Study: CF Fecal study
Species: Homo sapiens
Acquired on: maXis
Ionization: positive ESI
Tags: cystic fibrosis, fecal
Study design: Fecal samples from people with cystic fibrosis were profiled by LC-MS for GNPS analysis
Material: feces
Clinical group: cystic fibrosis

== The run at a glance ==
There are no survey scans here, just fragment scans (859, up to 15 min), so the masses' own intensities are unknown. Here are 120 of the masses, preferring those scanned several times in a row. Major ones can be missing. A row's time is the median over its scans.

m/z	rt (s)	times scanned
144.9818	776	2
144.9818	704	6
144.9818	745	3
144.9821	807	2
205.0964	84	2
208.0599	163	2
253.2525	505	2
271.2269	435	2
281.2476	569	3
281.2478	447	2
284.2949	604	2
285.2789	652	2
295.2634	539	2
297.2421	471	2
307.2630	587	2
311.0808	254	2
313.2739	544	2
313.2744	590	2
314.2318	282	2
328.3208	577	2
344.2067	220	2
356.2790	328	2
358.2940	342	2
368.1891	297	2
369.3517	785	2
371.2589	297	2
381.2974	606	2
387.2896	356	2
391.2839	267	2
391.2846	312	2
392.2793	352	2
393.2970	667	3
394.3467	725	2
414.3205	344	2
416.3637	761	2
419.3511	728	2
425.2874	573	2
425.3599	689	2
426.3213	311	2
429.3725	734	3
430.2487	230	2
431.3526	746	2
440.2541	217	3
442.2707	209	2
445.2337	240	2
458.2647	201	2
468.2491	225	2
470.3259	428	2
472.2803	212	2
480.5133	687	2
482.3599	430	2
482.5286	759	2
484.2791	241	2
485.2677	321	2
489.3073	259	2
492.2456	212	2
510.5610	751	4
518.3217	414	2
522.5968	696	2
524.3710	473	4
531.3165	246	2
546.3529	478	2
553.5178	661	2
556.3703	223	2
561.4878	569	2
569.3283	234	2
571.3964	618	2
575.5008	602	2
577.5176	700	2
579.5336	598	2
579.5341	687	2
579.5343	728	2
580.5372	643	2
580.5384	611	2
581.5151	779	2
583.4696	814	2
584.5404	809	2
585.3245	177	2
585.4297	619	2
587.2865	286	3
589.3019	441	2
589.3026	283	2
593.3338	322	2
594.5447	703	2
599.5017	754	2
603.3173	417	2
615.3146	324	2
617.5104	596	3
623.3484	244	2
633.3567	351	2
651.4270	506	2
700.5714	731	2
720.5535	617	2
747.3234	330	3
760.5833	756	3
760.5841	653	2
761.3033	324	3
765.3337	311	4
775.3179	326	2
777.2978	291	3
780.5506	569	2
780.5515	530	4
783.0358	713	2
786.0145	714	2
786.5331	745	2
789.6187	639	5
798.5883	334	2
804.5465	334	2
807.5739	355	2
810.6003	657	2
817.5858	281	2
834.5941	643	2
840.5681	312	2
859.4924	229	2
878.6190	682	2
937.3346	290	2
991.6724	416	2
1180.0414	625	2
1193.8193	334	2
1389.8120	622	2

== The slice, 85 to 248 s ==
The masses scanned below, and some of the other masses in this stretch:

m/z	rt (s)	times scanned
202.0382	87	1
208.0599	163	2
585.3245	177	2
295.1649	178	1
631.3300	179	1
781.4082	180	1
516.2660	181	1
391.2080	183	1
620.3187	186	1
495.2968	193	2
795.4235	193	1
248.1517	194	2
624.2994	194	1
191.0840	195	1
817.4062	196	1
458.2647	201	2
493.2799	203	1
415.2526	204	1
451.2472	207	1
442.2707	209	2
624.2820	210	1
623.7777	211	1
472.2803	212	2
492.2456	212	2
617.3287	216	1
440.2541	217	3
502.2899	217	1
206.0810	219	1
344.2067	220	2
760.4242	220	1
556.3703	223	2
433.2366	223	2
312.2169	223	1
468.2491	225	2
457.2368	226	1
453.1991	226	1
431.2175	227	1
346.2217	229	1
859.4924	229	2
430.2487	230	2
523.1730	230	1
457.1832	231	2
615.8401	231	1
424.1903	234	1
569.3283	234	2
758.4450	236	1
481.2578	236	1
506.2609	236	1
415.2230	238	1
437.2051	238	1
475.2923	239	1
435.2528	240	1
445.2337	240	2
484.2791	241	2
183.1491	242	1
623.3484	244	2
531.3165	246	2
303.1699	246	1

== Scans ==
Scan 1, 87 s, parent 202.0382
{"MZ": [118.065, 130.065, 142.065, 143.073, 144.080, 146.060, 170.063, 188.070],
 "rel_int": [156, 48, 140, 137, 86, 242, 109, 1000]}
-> No formula scored well. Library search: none.

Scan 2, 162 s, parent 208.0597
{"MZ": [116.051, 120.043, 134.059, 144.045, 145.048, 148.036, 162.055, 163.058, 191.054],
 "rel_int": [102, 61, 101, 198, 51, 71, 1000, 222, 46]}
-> Neutral losses: CH2O2 to 162.055, CH2O2 + H2O to 144.045, C2H2O3 to 134.059. Candidate ion formulas, none certain: C10H10NO4+, score 0.96. If right, neutral C10H9NO4, [M+H]+. Under C10H10NO4+: assigned ions: 162.055 C9H8NO2+, 144.045 C9H6NO+, 134.059 C8H8NO+. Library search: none.

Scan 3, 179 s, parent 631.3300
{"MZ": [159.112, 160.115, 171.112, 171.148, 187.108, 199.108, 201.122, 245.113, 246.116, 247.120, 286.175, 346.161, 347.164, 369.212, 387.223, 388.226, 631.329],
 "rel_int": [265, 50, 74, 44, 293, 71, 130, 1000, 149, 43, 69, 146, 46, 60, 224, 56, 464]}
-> Ion C27H47N6O11+, likely [M+H]+ of C27H46N6O11; structure open. (p = 0.83).
Fragment ions:
  631.329 precursor
  286.175 C13H24N3O4+
  201.122 C9H17N2O3+
  199.108 C9H15N2O3+
  187.108 C8H15N2O3+
  171.148 C9H19N2O+
  171.112 C8H15N2O2+
  159.112 C7H15N2O2+

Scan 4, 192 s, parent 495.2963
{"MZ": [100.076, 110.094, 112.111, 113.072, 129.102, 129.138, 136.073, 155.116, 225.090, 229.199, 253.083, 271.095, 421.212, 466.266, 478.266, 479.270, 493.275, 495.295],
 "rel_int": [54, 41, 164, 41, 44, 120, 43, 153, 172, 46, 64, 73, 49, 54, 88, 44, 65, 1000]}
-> Ion C28H39N4O4+, likely [M+H]+ of C28H38N4O4; structure open. This scan alone may not settle the call. (p = 0.92).
Fragment ions:
  495.295 precursor
  478.266 C28H36N3O4+ loss of NH3
  421.212 C25H29N2O4+ loss of C3H10N2
  271.095 C16H15O4+
  253.083 C14H11N3O2+•
  225.090 C15H13O2+
  129.138 C7H17N2+
  129.102 C6H13N2O+
  113.072 C5H9N2O+
  112.111 C7H14N+
  100.076 C5H10NO+

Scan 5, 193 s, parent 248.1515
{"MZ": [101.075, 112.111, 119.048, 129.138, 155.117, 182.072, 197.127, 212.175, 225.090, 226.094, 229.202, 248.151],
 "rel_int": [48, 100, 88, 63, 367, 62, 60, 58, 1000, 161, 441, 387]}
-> By mass alone: 129.138 C7H17N2+, 112.111 C7H14N+. No formula scored well. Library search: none.

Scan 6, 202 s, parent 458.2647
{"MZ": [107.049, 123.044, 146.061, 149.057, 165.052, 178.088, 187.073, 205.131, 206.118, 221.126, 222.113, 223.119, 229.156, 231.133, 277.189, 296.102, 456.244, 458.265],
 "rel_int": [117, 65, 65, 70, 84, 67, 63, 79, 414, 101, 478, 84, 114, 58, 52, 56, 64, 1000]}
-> Ion formula probably C25H36N3O5+. (p = 0.61).
Fragment ions:
  458.265 precursor
  296.102 C18H16O4+•
  277.189 C16H25N2O2+
  231.133 C10H19N2O4+
  229.156 C14H19N3+•
  222.113 C12H16NO3+
  206.118 C12H16NO2+
  187.073 C10H9N3O+•
  165.052 C7H7N3O2+•
  123.044 C7H7O2+
  107.049 C7H7O+

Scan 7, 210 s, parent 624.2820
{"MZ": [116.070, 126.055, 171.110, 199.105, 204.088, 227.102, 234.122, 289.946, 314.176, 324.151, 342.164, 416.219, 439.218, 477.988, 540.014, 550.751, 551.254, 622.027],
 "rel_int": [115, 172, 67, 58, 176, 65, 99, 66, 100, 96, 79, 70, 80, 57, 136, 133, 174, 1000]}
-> By mass alone: 126.055 C6H8NO2+, 116.070 C5H10NO2+. No formula scored well. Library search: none.

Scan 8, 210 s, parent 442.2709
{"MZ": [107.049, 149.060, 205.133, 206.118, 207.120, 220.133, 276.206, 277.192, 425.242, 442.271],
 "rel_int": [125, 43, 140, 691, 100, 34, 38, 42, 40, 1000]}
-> Ion C25H36N3O4+, likely [M+H]+ of C25H35N3O4; structure open. (p = 0.87). Class: Phenols.
Ranked candidates for C25H35N3O4 [M+H]+:
  NCCCCN(CCCNC(=O)CCc1ccc(O)cc1)C(=O)CCc1ccc(O)cc1 (in silico), p=0.11
  O=C(CCc1ccc(O)cc1)NCCCCNCCCNC(=O)CCc1ccc(O)cc1 (in silico), p=0.05
  other, p=0.84
Fragment ions:
  442.271 precursor
  425.242 C25H33N2O4+ loss of NH3
  277.192 C16H25N2O2+
  276.206 C16H26N3O+
  220.133 C13H18NO2+
  206.118 C12H16NO2+
  205.133 C12H17N2O+
  149.060 C9H9O2+
  107.049 C7H7O+

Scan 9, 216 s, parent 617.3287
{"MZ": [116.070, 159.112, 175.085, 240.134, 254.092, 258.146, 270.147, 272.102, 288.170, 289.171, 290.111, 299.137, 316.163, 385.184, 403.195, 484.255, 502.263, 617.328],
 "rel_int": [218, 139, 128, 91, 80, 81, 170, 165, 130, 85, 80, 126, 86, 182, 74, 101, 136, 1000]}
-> By mass alone: 116.070 C5H10NO2+. No formula scored well. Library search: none.

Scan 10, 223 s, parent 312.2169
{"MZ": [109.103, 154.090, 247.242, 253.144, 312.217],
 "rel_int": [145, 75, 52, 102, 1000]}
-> Ion formula probably C17H30NO4+.

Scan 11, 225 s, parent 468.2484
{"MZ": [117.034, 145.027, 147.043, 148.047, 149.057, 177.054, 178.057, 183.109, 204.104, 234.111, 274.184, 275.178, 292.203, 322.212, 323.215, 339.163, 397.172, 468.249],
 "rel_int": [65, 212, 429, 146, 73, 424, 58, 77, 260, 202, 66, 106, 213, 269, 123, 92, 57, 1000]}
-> Tentatively COc1cc(C=CC(=O)NCCCCN(CCCN)C(=O)C=Cc2ccc(O)cc2)ccc1O or a related isomer (C26H33N3O5, [M+H]+). (p = 0.52). Class: Cinnamic acids and derivatives.
Ranked candidates for C26H33N3O5 [M+H]+:
  COc1cc(C=CC(=O)NCCCCN(CCCN)C(=O)C=Cc2ccc(O)cc2)ccc1O, p=0.12
  COc1cc(C=CC(=O)NCCCCNCCCNC(=O)C=Cc2ccc(O)cc2)ccc1O, p=0.11
  COc1cc(C=CC(=O)N(CCCCN)CCCNC(=O)C=Cc2ccc(O)cc2)ccc1O, p=0.10
  COc1cc(C=CC(=O)NCCCNCCCCNC(=O)C=Cc2ccc(O)cc2)ccc1O, p=0.05
  other, p=0.62
Fragment ions:
  468.249 precursor
  339.163 C24H21NO+•
  322.212 C17H28N3O3+
  275.178 C21H23+
  234.111 C13H16NO3+
  177.054 C10H9O3+
  149.057 C7H7N3O+•
  147.043 C9H7O2+
  117.034 C8H5O+

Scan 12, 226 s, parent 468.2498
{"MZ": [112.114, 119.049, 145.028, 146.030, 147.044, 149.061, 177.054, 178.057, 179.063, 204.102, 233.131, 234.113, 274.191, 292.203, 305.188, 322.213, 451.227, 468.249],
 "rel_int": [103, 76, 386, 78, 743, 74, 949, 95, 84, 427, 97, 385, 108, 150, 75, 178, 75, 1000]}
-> Tentatively COc1cc(C=CC(=O)NCCCCN(CCCN)C(=O)C=Cc2ccc(O)cc2)ccc1O or a related isomer (C26H33N3O5, [M+H]+). (p = 0.53). Class: Cinnamic acids and derivatives.
Ranked candidates for C26H33N3O5 [M+H]+:
  COc1cc(C=CC(=O)NCCCCN(CCCN)C(=O)C=Cc2ccc(O)cc2)ccc1O, p=0.12
  COc1cc(C=CC(=O)NCCCCNCCCNC(=O)C=Cc2ccc(O)cc2)ccc1O, p=0.11
  COc1cc(C=CC(=O)N(CCCCN)CCCNC(=O)C=Cc2ccc(O)cc2)ccc1O, p=0.10
  COc1cc(C=CC(=O)NCCCNCCCCNC(=O)C=Cc2ccc(O)cc2)ccc1O, p=0.05
  other, p=0.62
Fragment ions:
  468.249 precursor
  322.213 C17H28N3O3+
  305.188 C22H25O+
  292.203 C21H26N+
  274.191 C16H24N3O+
  234.113 C13H16NO3+
  233.131 C18H17+
  204.102 C12H14NO2+
  177.054 C10H9O3+
  147.044 C9H7O2+
  145.028 C9H5O2+
  119.049 C8H7O+

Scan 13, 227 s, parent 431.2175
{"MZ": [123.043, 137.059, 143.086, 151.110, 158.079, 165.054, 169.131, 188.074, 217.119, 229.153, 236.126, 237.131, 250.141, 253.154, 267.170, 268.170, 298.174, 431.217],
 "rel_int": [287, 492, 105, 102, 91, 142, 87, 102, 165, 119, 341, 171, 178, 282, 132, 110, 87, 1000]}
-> Ion formula probably C23H31N2O6+. (p = 0.59).
Fragment ions:
  431.217 precursor
  268.170 C18H22NO+
  267.170 C14H23N2O3+
  253.154 C13H21N2O3+
  237.131 C10H21O6+
  236.126 C13H18NO3+
  229.153 C11H21N2O3+
  217.119 C9H17N2O4+
  165.054 C9H9O3+
  151.110 C10H15O+
  143.086 C11H11+
  137.059 C8H9O2+
  123.043 C7H7O2+

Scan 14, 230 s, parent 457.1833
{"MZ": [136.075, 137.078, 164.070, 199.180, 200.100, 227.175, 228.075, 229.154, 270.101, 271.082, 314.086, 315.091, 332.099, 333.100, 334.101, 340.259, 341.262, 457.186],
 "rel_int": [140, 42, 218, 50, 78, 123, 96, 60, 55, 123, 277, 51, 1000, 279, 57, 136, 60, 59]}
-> No formula scored well. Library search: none.

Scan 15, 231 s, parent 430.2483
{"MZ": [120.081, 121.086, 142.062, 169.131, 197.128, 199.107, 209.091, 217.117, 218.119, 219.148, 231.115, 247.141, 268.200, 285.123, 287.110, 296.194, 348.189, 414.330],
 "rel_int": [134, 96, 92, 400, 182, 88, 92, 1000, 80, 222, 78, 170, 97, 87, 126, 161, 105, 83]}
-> By mass alone: 121.086 C5H13O3+, 120.081 C8H10N+. No formula scored well. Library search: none.

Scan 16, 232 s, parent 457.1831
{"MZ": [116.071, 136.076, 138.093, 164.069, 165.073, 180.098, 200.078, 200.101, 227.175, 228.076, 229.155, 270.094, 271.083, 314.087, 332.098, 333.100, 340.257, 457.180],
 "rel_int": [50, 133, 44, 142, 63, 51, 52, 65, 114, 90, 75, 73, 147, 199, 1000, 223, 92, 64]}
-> By mass alone: 136.076 C8H10NO+. No formula scored well. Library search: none.

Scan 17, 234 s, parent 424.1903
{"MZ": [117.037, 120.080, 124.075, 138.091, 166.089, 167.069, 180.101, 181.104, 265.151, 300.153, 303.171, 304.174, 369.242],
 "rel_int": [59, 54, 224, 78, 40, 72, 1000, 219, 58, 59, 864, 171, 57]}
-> Candidate ion formulas, none certain: C20H30N3O5S+, score 0.22. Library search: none.

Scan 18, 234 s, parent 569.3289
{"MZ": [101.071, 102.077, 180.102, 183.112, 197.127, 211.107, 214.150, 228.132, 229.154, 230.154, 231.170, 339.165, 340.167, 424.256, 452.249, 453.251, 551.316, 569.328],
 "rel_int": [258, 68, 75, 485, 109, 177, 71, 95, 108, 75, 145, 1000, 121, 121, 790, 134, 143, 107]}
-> Neutral losses: H2O to 551.316. By mass alone: 101.071 C4H9N2O+. Candidate ion formulas, none certain: C26H45N6O8+, score 0.24. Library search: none.

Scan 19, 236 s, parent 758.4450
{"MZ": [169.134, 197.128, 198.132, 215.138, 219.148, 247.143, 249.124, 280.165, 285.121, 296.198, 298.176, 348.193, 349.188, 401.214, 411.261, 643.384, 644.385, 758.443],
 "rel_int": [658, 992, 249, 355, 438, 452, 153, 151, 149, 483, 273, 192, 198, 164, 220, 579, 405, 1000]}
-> By mass alone: 169.134 C9H17N2O+. No formula scored well. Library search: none.

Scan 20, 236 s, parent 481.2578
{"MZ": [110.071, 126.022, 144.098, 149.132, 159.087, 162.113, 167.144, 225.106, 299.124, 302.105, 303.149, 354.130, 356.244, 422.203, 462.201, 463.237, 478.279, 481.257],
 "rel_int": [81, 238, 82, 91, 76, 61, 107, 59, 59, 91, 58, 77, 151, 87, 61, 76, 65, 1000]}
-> By mass alone: 162.113 C7H16NO3+, 149.132 C11H17+. No formula scored well. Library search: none.

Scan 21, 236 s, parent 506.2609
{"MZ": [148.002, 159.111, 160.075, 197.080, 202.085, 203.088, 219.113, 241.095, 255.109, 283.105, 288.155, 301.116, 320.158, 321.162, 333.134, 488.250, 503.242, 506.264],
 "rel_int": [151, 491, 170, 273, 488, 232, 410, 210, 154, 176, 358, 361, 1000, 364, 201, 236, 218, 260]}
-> Neutral losses: H2O to 488.250. No formula scored well. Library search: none.

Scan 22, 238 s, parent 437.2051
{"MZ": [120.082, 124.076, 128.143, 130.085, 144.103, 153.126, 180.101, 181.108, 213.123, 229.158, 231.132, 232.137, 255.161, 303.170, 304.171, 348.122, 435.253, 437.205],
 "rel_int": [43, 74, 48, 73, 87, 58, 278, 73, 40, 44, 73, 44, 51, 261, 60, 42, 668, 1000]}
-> Ion C23H30N2NaO5+, likely [M+Na]+ of C23H30N2O5; structure open. (p = 0.93). Class: Phenols. Another ion of the same compound would help confirm this.
Fragment ions:
  437.205 precursor
  229.158 C16H21O+
  213.123 C10H17N2O3+
  181.108 C7H17O5+
  180.101 C10H14NO2+
  130.085 C6H12NO2+
  128.143 C8H18N+
  124.076 C7H10NO+

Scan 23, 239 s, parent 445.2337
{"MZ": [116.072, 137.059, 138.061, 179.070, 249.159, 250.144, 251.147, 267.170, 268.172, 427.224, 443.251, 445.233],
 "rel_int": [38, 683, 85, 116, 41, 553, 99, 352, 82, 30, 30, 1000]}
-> [M+H]+ of C24H32N2O6; best candidate, uncertain: JBIR-94, COc1cc(CCC(=O)NCCCCNC(=O)CCc2ccc(O)c(OC)c2)ccc1O. (p = 0.59). Class: Phenols.
Ranked candidates for C24H32N2O6 [M+H]+:
  JBIR-94, COc1cc(CCC(=O)NCCCCNC(=O)CCc2ccc(O)c(OC)c2)ccc1O, p=0.59
  COc1ccc(CCC(=O)NCCCCNC(=O)CCc2ccc(OC)c(O)c2)cc1O (in silico), p=0.03
  other, p=0.38
Fragment ions:
  445.233 precursor
  427.224 C24H31N2O5+ loss of H2O
  267.170 C14H23N2O3+
  250.144 C14H20NO3+
  249.159 C14H21N2O2+
  179.070 C10H11O3+
  137.059 C8H9O2+

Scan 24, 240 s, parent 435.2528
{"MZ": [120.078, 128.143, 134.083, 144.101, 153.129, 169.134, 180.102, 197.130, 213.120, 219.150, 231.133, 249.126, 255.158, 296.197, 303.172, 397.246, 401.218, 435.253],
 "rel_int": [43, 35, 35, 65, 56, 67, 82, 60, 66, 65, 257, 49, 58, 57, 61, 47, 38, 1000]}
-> By mass alone: 169.134 C9H17N2O+, 128.143 C8H18N+. No formula scored well. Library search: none.

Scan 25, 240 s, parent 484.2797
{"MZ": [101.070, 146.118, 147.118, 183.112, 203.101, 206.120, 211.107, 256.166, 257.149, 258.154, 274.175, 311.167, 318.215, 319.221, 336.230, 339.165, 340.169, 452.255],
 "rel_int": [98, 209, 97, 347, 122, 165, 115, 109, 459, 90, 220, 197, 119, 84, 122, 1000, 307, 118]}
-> Neutral losses: CH4O to 452.255. By mass alone: 146.118 C7H16NO2+. No formula scored well. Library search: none.

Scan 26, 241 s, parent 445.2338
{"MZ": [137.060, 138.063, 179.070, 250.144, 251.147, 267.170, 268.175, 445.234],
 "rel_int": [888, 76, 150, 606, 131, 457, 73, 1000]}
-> [M+H]+ of C24H32N2O6; best candidate, uncertain: JBIR-94, COc1cc(CCC(=O)NCCCCNC(=O)CCc2ccc(O)c(OC)c2)ccc1O. (p = 0.66). Class: Phenols.
Ranked candidates for C24H32N2O6 [M+H]+:
  JBIR-94, COc1cc(CCC(=O)NCCCCNC(=O)CCc2ccc(O)c(OC)c2)ccc1O, p=0.66
  other, p=0.34
Fragment ions:
  445.234 precursor
  267.170 C14H23N2O3+
  250.144 C14H20NO3+
  179.070 C10H11O3+
  137.060 C8H9O2+

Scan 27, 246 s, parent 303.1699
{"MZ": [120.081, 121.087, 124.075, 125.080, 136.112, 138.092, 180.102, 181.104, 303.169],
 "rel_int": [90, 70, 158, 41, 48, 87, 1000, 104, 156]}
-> Ion formula probably C17H23N2O3+. (p = 0.53).
Fragment ions:
  303.169 precursor
  180.102 C10H14NO2+
  136.112 C9H14N+
  124.075 C7H10NO+
  120.081 C8H10N+

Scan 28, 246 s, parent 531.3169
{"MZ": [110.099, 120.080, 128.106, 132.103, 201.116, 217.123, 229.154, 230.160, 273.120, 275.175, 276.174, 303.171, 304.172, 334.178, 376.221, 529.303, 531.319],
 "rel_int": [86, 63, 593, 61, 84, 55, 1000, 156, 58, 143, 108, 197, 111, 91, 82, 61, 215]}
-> By mass alone: 132.103 C6H14NO2+, 120.080 C8H10N+. No formula scored well. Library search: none.

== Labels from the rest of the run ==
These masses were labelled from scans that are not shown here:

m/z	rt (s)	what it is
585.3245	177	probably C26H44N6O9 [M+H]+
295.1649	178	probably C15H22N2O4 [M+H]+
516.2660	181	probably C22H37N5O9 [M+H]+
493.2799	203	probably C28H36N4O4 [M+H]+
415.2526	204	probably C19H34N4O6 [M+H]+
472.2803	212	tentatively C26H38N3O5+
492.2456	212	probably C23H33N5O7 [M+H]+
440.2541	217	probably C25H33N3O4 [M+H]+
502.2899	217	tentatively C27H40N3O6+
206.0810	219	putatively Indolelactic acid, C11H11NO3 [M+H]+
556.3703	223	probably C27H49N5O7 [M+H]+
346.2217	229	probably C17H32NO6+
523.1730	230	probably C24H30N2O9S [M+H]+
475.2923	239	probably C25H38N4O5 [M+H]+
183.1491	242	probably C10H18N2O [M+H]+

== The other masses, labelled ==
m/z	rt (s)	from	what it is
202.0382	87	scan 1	no label
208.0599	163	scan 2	no label
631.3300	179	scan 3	probably C27H46N6O11 [M+H]+
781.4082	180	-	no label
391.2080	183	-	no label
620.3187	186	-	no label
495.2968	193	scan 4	probably C28H38N4O4 [M+H]+
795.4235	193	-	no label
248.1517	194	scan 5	no label
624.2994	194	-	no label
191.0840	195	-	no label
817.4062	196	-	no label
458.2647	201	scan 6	tentatively C25H36N3O5+
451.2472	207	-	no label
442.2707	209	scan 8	probably C25H35N3O4 [M+H]+
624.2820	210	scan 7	no label
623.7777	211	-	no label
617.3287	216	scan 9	no label
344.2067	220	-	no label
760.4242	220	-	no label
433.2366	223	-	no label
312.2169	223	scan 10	tentatively C17H30NO4+
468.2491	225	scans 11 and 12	tentatively COc1cc(C=CC(=O)NCCCCN(CCCN)C(=O)C=Cc2ccc(O)cc2)ccc1O or an isomer, C26H33N3O5 [M+H]+
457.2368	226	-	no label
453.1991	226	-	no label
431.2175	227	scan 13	tentatively C23H31N2O6+
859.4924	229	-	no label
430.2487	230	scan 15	no label
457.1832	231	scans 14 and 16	no label
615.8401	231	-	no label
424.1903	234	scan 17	no label
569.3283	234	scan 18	no label
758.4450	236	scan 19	no label
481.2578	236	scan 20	no label
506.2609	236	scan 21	no label
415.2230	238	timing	probably [M+H]+ of the molecule that gives 437.2051 (C23H30N2O5)
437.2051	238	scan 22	probably C23H30N2O5 [M+Na]+
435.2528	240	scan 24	no label
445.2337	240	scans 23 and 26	tentatively JBIR-94, C24H32N2O6 [M+H]+
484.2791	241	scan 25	no label
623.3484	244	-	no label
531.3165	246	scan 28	no label
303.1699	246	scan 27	tentatively C17H23N2O3+

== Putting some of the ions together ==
- At 238 s, 2 masses probably come from one molecule, C23H30N2O5: 437.2051 [M+Na]+ and 415.2230 [M+H]+.